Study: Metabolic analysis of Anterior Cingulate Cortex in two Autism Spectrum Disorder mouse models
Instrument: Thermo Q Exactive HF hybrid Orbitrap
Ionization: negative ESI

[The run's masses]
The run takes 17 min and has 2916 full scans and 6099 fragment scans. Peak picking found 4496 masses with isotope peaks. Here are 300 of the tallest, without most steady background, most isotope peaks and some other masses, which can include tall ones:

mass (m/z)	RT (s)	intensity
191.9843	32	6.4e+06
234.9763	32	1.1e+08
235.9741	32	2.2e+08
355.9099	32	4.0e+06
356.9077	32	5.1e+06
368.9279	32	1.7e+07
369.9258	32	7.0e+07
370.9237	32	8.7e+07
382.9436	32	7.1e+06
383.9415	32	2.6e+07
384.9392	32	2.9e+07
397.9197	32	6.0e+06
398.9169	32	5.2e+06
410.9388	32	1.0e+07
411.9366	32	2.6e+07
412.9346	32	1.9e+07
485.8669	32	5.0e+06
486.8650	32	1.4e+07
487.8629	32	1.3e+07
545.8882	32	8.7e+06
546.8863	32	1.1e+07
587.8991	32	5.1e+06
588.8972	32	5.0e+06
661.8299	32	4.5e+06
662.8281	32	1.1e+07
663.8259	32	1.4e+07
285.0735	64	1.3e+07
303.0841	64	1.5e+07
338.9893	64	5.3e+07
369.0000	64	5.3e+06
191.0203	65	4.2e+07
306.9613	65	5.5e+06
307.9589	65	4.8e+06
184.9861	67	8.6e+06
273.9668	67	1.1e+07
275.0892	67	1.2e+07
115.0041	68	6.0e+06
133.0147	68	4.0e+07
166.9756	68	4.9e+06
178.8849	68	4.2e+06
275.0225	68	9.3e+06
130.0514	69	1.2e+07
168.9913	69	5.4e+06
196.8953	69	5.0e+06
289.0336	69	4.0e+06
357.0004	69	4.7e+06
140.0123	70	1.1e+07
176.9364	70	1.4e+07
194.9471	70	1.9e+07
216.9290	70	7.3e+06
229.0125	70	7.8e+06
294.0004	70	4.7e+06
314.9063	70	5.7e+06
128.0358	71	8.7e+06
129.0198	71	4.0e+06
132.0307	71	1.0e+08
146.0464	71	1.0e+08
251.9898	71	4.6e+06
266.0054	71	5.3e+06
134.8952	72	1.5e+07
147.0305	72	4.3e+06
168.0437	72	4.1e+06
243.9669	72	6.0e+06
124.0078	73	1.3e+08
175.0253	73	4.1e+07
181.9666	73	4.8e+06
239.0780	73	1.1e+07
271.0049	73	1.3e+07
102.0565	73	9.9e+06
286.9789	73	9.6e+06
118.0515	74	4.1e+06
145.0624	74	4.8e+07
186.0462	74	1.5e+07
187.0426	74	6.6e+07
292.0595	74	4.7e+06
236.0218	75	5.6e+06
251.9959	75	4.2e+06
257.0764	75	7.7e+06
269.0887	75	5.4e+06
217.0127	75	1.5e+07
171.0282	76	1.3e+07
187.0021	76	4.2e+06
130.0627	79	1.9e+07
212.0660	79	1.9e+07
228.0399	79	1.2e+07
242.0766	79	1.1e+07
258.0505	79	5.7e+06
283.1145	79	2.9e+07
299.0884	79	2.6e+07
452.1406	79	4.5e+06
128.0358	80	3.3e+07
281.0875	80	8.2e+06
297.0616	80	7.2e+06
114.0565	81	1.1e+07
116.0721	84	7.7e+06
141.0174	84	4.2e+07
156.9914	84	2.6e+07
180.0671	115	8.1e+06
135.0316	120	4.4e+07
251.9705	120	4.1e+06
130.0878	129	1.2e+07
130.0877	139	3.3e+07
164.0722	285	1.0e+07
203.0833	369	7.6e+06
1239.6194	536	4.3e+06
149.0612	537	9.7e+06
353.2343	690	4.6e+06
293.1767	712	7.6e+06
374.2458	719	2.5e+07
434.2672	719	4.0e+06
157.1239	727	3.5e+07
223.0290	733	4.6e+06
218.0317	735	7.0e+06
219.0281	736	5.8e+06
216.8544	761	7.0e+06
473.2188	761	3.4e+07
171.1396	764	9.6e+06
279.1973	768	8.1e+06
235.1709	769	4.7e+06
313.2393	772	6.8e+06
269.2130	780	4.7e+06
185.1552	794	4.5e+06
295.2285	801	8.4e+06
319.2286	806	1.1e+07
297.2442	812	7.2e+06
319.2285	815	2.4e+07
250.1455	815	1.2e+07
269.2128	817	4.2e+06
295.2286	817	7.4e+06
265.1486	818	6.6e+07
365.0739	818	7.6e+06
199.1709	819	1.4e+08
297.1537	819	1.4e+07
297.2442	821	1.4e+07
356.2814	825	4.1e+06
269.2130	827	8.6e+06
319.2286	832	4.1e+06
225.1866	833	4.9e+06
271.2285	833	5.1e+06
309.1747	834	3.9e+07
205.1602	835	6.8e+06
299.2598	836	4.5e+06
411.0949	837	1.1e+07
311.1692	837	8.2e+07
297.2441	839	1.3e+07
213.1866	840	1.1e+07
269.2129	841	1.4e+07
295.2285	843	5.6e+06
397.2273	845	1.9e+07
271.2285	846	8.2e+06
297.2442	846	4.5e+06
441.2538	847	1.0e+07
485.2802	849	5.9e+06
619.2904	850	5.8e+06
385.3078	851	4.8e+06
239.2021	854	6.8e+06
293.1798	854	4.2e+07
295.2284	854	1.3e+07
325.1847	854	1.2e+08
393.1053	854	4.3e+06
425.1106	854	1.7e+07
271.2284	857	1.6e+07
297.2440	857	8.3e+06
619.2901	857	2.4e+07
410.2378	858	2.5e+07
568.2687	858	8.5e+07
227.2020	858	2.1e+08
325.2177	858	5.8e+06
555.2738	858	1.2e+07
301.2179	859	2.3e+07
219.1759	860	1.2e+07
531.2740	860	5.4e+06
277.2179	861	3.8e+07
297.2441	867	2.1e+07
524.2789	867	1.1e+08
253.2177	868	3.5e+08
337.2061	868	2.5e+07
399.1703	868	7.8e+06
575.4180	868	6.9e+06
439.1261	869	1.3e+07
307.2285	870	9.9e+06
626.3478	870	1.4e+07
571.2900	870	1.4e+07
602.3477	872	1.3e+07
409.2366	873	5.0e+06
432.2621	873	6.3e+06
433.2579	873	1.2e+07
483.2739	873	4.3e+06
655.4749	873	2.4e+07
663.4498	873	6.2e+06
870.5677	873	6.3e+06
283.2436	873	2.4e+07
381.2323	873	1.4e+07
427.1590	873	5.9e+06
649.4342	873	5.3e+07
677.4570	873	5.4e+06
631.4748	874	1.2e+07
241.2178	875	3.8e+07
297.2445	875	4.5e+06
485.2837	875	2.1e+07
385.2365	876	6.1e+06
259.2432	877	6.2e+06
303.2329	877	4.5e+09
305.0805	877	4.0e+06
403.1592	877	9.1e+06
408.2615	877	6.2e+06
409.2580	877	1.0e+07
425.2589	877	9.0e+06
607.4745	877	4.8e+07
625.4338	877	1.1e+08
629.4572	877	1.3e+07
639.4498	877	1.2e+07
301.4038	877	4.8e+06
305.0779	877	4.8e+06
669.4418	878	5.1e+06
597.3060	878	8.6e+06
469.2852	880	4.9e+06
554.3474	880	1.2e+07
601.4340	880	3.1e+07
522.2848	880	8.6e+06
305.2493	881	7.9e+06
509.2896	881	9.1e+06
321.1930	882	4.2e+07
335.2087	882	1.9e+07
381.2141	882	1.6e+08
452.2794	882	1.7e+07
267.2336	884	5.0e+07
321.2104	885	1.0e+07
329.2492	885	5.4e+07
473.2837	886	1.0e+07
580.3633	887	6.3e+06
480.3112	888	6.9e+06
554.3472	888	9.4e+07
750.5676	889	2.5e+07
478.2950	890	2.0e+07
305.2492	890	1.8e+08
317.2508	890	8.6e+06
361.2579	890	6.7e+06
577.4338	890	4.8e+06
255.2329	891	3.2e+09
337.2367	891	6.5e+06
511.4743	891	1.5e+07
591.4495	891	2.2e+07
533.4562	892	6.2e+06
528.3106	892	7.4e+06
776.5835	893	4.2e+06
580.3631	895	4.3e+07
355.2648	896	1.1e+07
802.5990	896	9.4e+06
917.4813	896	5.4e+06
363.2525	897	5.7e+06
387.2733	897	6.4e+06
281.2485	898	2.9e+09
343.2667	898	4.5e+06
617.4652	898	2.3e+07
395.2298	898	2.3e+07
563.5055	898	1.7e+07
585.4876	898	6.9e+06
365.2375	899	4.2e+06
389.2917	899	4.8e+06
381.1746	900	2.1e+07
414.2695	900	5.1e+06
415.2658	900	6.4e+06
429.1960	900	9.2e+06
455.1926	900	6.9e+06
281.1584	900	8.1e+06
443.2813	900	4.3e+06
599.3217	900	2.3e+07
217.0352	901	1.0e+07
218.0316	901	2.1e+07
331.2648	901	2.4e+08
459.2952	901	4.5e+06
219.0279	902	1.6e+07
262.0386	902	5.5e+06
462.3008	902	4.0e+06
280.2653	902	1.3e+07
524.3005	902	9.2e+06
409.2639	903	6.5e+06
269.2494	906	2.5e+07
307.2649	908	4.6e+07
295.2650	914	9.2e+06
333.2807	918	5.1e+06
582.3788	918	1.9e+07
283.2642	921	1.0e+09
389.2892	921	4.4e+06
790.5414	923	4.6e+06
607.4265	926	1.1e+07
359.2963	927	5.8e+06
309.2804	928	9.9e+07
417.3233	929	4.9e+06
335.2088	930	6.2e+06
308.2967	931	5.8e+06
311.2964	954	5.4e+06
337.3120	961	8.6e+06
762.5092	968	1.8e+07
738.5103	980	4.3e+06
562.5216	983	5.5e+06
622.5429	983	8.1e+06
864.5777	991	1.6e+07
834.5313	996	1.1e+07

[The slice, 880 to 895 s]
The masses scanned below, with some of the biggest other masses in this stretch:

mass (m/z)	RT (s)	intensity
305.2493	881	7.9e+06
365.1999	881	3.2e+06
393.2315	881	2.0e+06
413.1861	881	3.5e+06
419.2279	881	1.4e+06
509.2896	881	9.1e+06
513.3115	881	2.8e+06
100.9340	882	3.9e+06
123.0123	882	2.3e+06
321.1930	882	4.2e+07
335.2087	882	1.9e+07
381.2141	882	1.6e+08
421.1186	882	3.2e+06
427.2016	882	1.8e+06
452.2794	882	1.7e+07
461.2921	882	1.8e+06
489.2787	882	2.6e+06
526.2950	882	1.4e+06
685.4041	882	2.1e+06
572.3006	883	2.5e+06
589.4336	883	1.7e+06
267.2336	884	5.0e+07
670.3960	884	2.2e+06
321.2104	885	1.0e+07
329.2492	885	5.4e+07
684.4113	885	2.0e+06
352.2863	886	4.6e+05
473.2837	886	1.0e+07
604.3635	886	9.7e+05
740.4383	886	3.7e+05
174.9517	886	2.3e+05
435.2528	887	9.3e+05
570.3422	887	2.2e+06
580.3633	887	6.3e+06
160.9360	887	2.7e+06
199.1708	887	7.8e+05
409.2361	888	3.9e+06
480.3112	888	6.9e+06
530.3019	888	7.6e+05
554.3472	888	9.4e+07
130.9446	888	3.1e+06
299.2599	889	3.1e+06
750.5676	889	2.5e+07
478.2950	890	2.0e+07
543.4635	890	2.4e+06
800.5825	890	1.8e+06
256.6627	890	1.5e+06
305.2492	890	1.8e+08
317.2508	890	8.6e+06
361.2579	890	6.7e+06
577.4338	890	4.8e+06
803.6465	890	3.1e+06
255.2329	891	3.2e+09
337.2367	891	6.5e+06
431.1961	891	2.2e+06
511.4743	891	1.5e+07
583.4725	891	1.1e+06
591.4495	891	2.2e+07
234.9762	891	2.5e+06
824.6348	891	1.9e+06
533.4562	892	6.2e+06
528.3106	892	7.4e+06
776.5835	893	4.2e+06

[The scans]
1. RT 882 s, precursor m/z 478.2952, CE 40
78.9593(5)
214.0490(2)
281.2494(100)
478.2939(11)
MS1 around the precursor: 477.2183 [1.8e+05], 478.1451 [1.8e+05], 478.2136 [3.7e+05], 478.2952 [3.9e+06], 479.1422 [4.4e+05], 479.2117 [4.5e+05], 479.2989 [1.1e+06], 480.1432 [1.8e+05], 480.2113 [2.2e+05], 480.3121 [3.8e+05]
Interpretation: Lipid: LPE 18:1 (C23H46NO7P, [M-H]-).
Peaks: 78.9593: O3P-; 281.2494: C18H33O2- loss of C5H12NO5P; 478.2939: C23H45NO7P- (precursor)

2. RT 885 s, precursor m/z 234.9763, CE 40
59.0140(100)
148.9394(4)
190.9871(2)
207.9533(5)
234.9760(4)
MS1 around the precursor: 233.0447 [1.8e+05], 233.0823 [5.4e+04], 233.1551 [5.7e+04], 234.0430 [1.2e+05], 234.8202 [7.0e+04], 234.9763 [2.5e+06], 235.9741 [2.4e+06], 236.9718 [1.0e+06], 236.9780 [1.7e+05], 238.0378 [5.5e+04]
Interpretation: Formula candidates: C6H4ClN2O6- 0.10.

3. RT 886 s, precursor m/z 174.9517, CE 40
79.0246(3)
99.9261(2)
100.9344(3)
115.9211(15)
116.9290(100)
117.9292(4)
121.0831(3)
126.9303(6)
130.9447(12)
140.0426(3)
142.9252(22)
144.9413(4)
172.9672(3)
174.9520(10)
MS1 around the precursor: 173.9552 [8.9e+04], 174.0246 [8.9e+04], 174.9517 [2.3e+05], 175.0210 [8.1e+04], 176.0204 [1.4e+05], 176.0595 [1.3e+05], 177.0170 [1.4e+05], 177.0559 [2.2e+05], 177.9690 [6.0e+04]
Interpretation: Reads as inorganic or metal-containing ion.

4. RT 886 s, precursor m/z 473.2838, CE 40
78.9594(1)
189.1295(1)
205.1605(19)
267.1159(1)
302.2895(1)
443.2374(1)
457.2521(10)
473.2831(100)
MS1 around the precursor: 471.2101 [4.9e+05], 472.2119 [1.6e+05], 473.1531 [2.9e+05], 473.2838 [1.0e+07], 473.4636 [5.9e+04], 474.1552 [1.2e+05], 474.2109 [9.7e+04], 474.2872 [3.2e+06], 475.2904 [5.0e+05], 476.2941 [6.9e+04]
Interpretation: C28H42O4P-; most likely C28H43O4P as [M-H]-. No structure assigned.
Peaks: 78.9594: O3P-; 205.1605: C14H21O-; 267.1159: C14H20O3P-; 457.2521: C27H38O4P- loss of CH4; 473.2831: C28H42O4P- (precursor)
Candidates for C28H43O4P [M-H]-, with the chance of each: 44% bis(2,4-ditert-butylphenyl) hydrogen phosphate, CC(C)(C)c1ccc(OP(=O)(O)Oc2ccc(C(C)(C)C)cc2C(C)(C)C)c(C(C)(C)C)c1; 11% bis(3,5-ditert-butyl-4-hydroxyphenyl)phosphinic acid, CC(C)(C)c1cc(P(=O)(O)c2cc(C(C)(C)C)c(O)c(C(C)(C)C)c2)cc(C(C)(C)C)c1O; 4% bis(3,5-ditert-butylphenyl) hydrogen phosphate, CC(C)(C)c1cc(OP(=O)(O)Oc2cc(C(C)(C)C)cc(C(C)(C)C)c2)cc(C(C)(C)C)c1; 41% something else

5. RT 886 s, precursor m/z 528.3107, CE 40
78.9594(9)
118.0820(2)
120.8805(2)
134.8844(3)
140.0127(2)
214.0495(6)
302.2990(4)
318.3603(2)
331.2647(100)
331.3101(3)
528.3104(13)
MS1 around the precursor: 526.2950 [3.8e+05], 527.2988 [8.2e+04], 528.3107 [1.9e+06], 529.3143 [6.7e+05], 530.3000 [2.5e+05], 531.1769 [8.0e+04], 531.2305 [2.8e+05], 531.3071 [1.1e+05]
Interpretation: Level 3: LPE 22:4 | C27H48NO7P | [M-H]-. Double-bond position and branching are not determined.
Peaks: 78.9594: O3P-; 214.0495: C5H13NO6P-; 331.2647: C22H35O2- loss of C5H12NO5P; 528.3104: C27H47NO7P- (precursor)

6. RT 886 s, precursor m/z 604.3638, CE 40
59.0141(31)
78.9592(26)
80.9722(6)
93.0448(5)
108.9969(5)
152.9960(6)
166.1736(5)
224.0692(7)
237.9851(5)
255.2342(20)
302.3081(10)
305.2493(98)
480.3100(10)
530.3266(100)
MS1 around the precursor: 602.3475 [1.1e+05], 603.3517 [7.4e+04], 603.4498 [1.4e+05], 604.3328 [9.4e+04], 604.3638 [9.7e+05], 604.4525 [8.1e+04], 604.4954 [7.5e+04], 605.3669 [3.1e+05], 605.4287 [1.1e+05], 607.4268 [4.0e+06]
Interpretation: Composition C30H55NO9P-; not identified further.
Peaks: 59.0141: C2H3O2-; 78.9592: O3P-; 152.9960: C3H6O5P-; 224.0692: C7H15NO5P-; 255.2342: C16H31O2-; 302.3081: C18H40NO2-; 305.2493: C20H33O2-; 480.3100: C23H47NO7P- loss of C7H8O2; 530.3266: C27H49NO7P- loss of C3H6O2

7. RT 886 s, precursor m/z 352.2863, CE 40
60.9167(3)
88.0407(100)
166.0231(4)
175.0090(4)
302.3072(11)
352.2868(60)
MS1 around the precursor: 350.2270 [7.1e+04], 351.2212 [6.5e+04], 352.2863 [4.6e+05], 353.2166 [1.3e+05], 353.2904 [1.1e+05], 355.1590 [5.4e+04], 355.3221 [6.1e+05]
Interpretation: C21H38NO3-; most likely C21H39NO3 as [M-H]-. No structure assigned.
Peaks: 88.0407: C3H6NO2-; 352.2868: C21H38NO3- (precursor)

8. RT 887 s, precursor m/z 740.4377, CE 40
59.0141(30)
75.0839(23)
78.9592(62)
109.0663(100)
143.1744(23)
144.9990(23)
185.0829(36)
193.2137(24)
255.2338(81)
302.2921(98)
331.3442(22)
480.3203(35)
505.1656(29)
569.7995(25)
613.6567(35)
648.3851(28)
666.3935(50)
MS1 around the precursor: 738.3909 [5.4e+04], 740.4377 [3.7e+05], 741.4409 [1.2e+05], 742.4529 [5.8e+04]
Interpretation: Unknown.

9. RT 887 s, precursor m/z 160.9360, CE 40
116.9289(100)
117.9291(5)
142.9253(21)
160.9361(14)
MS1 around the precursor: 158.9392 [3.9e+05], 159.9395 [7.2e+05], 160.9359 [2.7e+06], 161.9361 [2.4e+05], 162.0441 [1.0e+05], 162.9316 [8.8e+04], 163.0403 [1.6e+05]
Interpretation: Reads as inorganic or metal-containing ion.

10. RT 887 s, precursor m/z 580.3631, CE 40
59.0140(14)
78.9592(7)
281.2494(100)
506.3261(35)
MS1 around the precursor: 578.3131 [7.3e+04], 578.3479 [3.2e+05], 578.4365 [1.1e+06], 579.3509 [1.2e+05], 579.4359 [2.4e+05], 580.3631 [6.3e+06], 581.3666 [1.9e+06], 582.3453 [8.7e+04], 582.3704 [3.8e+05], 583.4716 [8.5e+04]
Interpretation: Composition C28H55NO9P-; not identified further.
Peaks: 59.0140: C2H3O2-; 78.9592: O3P-; 281.2494: C18H33O2-; 506.3261: C25H49NO7P- loss of C3H6O2

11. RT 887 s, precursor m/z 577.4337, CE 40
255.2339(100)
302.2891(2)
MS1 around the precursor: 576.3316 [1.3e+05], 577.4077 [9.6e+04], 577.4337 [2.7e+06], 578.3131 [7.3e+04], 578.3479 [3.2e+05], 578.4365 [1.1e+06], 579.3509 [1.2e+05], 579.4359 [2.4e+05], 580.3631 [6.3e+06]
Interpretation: Formula candidates: C31H61O9- 0.83.

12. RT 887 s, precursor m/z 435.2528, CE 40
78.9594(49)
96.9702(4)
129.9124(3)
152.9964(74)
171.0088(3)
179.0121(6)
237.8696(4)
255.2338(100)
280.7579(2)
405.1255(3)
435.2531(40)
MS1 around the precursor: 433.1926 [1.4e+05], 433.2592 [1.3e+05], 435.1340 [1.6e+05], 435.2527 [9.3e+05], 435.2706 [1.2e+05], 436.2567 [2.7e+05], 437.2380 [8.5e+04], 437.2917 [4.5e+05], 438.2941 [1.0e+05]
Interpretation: C21H40O7P-; most likely C21H41O7P as [M-H]-. No structure assigned.
Peaks: 78.9594: O3P-; 152.9964: C3H6O5P-; 179.0121: C5H8O5P-; 255.2338: C16H31O2- loss of C5H9O5P; 435.2531: C21H40O7P- (precursor)

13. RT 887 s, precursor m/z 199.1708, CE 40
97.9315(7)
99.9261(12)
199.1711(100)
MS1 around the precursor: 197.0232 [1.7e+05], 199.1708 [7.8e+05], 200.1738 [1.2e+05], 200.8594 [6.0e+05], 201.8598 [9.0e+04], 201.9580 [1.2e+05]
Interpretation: Composition C12H23O2-; not identified further.

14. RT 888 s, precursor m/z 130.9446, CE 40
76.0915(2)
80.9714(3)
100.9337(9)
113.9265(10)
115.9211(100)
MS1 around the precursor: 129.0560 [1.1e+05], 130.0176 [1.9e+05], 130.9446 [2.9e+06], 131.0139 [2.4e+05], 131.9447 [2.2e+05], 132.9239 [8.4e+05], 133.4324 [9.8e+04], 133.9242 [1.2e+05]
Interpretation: Reads as inorganic or metal-containing ion.

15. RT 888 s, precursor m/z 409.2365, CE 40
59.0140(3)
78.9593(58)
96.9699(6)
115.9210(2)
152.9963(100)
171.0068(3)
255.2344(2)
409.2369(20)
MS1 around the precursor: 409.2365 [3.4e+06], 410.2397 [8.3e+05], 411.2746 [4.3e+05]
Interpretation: Probably LPA 16:0, C19H39O7P, as [M-H]-.
Peaks: 78.9593: O3P-; 96.9699: H2O4P-; 152.9963: C3H6O5P-; 409.2369: C19H38O7P- (precursor)

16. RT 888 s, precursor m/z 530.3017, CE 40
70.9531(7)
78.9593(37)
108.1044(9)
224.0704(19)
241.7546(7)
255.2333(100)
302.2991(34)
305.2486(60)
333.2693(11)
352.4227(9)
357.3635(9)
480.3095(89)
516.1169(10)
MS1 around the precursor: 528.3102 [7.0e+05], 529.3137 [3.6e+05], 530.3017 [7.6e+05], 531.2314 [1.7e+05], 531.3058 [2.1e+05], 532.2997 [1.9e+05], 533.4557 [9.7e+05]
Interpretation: Probably LPC 16:0, C24H50NO7P, as [M+Cl]-.
Peaks: 255.2333: C16H31O2-; 333.2693: C21H35NO2-•; 480.3095: C23H47NO7P- loss of CH3Cl

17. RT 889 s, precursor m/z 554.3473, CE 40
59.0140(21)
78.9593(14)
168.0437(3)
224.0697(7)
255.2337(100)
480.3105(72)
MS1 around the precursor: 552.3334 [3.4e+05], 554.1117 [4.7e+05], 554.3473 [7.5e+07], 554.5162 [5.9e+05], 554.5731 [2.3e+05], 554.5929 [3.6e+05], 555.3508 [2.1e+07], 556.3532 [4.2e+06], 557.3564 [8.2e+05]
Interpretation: Elutes with scan 16, and the two masses fit one molecule, C24H50NO7P, as [M+Cl]- there and [M+CH3COO]- here. Probably LPC 16:0, C24H50NO7P, as [M+CH3COO]-.
Peaks: 59.0140: C2H3O2-; 78.9593: O3P-; 224.0697: C7H15NO5P-; 255.2337: C16H31O2-; 480.3105: C23H47NO7P- loss of C3H6O2

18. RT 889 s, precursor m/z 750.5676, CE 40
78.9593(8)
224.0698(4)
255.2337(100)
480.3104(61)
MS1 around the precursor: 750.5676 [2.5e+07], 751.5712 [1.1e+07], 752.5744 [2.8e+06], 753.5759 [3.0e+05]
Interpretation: Best ion formula, uncertain: C40H81NO9P-.
Peaks: 78.9593: O3P-; 255.2337: C16H31O2-; 480.3104: C23H47NO7P-

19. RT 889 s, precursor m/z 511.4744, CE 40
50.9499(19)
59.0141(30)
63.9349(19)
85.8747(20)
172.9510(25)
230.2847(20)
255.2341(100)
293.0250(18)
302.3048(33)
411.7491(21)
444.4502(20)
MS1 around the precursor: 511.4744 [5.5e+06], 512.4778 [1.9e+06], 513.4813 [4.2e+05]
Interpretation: Composition C32H63O4-; not identified further. Some main peaks are unassigned, so the spectrum may be mixed.

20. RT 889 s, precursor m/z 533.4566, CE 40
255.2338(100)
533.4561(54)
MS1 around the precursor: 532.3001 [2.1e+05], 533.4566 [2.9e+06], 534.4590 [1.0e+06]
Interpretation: Composition C32H62NaO4-; not identified further. Another ion of the same compound would help confirm this.
Peaks: 255.2338: C16H31O2-; 533.4561: C32H62NaO4- (precursor)

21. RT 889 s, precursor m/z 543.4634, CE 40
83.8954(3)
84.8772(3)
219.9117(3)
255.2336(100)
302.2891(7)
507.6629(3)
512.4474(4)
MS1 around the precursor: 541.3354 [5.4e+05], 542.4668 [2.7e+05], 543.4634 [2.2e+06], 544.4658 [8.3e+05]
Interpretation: Best ion formula, uncertain: C32H63O6-. A better scan would help confirm this.
Peaks: 255.2336: C16H31O2-

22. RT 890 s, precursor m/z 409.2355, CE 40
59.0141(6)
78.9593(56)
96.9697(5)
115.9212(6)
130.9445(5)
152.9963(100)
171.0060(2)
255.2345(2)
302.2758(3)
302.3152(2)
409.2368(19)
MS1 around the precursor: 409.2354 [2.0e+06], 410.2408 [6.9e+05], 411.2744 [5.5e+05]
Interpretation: Probably LPA 16:0, C19H39O7P, as [M-H]-.
Peaks: 59.0141: C2H3O2-; 78.9593: O3P-; 96.9697: H2O4P-; 152.9963: C3H6O5P-; 409.2368: C19H38O7P- (precursor)

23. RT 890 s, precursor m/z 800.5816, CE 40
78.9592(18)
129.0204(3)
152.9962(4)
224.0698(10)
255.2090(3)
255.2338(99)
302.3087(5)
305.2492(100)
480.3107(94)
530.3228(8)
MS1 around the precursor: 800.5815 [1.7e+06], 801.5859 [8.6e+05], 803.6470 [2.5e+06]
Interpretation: C44H83NO9P-; most likely C43H82NO7P as [M+HCOO]-. No structure assigned.
Peaks: 78.9592: O3P-; 152.9962: C3H6O5P-; 224.0698: C7H15NO5P-; 255.2338: C16H31O2-; 305.2492: C20H33O2-; 480.3107: C23H47NO7P-

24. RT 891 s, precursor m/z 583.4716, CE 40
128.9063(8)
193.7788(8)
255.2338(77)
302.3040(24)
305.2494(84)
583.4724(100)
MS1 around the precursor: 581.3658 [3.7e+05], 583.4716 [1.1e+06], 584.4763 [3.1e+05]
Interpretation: Formula candidates: C33H63N2O6- 0.10.

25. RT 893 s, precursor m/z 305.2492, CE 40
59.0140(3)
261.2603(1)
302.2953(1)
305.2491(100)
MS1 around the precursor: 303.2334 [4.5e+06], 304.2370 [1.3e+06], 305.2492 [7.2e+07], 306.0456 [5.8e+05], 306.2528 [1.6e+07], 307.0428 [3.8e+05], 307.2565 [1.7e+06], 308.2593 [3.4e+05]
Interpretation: Tentatively the lipid FA 20:3 (C20H34O2, [M-H]-).
Peaks: 59.0140: C2H3O2-; 261.2603: C19H33- loss of CO2; 305.2491: C20H33O2- (precursor)

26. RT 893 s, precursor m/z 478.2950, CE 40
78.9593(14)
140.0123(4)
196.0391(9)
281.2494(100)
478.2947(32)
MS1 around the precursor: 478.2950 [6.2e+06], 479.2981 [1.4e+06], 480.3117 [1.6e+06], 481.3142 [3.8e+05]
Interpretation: Lipid: LPE 18:1 (C23H46NO7P, [M-H]-).
Peaks: 78.9593: O3P-; 140.0123: C2H7NO4P-; 196.0391: C5H11NO5P-; 281.2494: C18H33O2- loss of C5H12NO5P; 478.2947: C23H45NO7P- (precursor)

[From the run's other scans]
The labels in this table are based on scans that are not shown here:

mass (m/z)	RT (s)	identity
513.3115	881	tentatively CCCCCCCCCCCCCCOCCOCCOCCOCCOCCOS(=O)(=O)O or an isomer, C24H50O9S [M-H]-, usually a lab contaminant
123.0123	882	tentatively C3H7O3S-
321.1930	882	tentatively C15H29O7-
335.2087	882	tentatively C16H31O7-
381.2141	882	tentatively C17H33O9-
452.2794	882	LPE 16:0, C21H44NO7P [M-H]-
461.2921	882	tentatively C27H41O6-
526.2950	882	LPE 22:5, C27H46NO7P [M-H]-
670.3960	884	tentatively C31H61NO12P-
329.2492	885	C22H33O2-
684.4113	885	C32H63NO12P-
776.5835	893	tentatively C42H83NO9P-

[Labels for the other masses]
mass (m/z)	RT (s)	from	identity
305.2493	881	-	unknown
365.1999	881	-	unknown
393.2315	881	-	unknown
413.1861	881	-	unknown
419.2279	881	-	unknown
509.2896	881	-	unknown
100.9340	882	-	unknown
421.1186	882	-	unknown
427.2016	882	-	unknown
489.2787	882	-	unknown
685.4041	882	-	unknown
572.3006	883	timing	probably [M+HCOO]- of the molecule that gives 526.2950 (LPE 22:5)
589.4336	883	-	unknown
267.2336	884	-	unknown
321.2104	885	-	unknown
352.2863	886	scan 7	probably C21H39NO3 [M-H]-
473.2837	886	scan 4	probably C28H43O4P [M-H]-
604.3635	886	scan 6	C30H55NO9P-
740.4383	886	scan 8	unknown
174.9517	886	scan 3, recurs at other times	probably an inorganic or metal-containing ion (perhaps background, or a peak's tail)
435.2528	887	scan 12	probably C21H41O7P [M-H]-
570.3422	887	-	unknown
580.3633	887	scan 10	C28H55NO9P-
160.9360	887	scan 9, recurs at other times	probably an inorganic or metal-containing ion (perhaps background, or a peak's tail)
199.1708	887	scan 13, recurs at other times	probably C12H23O2- (perhaps background, or a peak's tail)
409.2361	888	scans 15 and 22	likely LPA 16:0, C19H39O7P [M-H]-
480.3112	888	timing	probably an in-source fragment of the molecule that gives 554.3472 (likely LPC 16:0)
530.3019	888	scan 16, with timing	probably [M+Cl]- of the molecule that gives 554.3472 (likely LPC 16:0)
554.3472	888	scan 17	likely LPC 16:0, C24H50NO7P [M+CH3COO]-
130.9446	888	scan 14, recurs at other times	probably an inorganic or metal-containing ion (perhaps background, or a peak's tail)
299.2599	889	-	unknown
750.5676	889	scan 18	tentatively C40H81NO9P-
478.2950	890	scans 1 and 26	LPE 18:1, C23H46NO7P [M-H]-
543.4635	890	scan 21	tentatively C32H63O6-
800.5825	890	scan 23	probably C43H82NO7P [M+HCOO]-
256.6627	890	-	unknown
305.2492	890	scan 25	tentatively FA 20:3, C20H34O2 [M-H]-
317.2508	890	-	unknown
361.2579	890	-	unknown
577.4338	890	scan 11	unknown
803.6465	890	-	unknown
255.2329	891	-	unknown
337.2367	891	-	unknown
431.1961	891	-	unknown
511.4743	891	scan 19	probably C32H63O4- (the spectrum may be mixed)
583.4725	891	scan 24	unknown
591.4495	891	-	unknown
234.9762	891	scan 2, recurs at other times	unknown (perhaps background, or a peak's tail)
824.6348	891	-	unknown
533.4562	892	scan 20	probably C32H62NaO4-
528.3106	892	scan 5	LPE 22:4, C27H48NO7P [M-H]-

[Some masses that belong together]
- At 882 s, 2 masses probably come from one molecule, LPE 22:5 (C27H46NO7P): 526.2950 [M-H]- and 572.3006 [M+HCOO]-.
- At 888 s, 3 masses probably come from one molecule, likely LPC 16:0 (C24H50NO7P): 554.3472 [M+CH3COO]-, 530.3019 [M+Cl]- and 480.3112 fragment.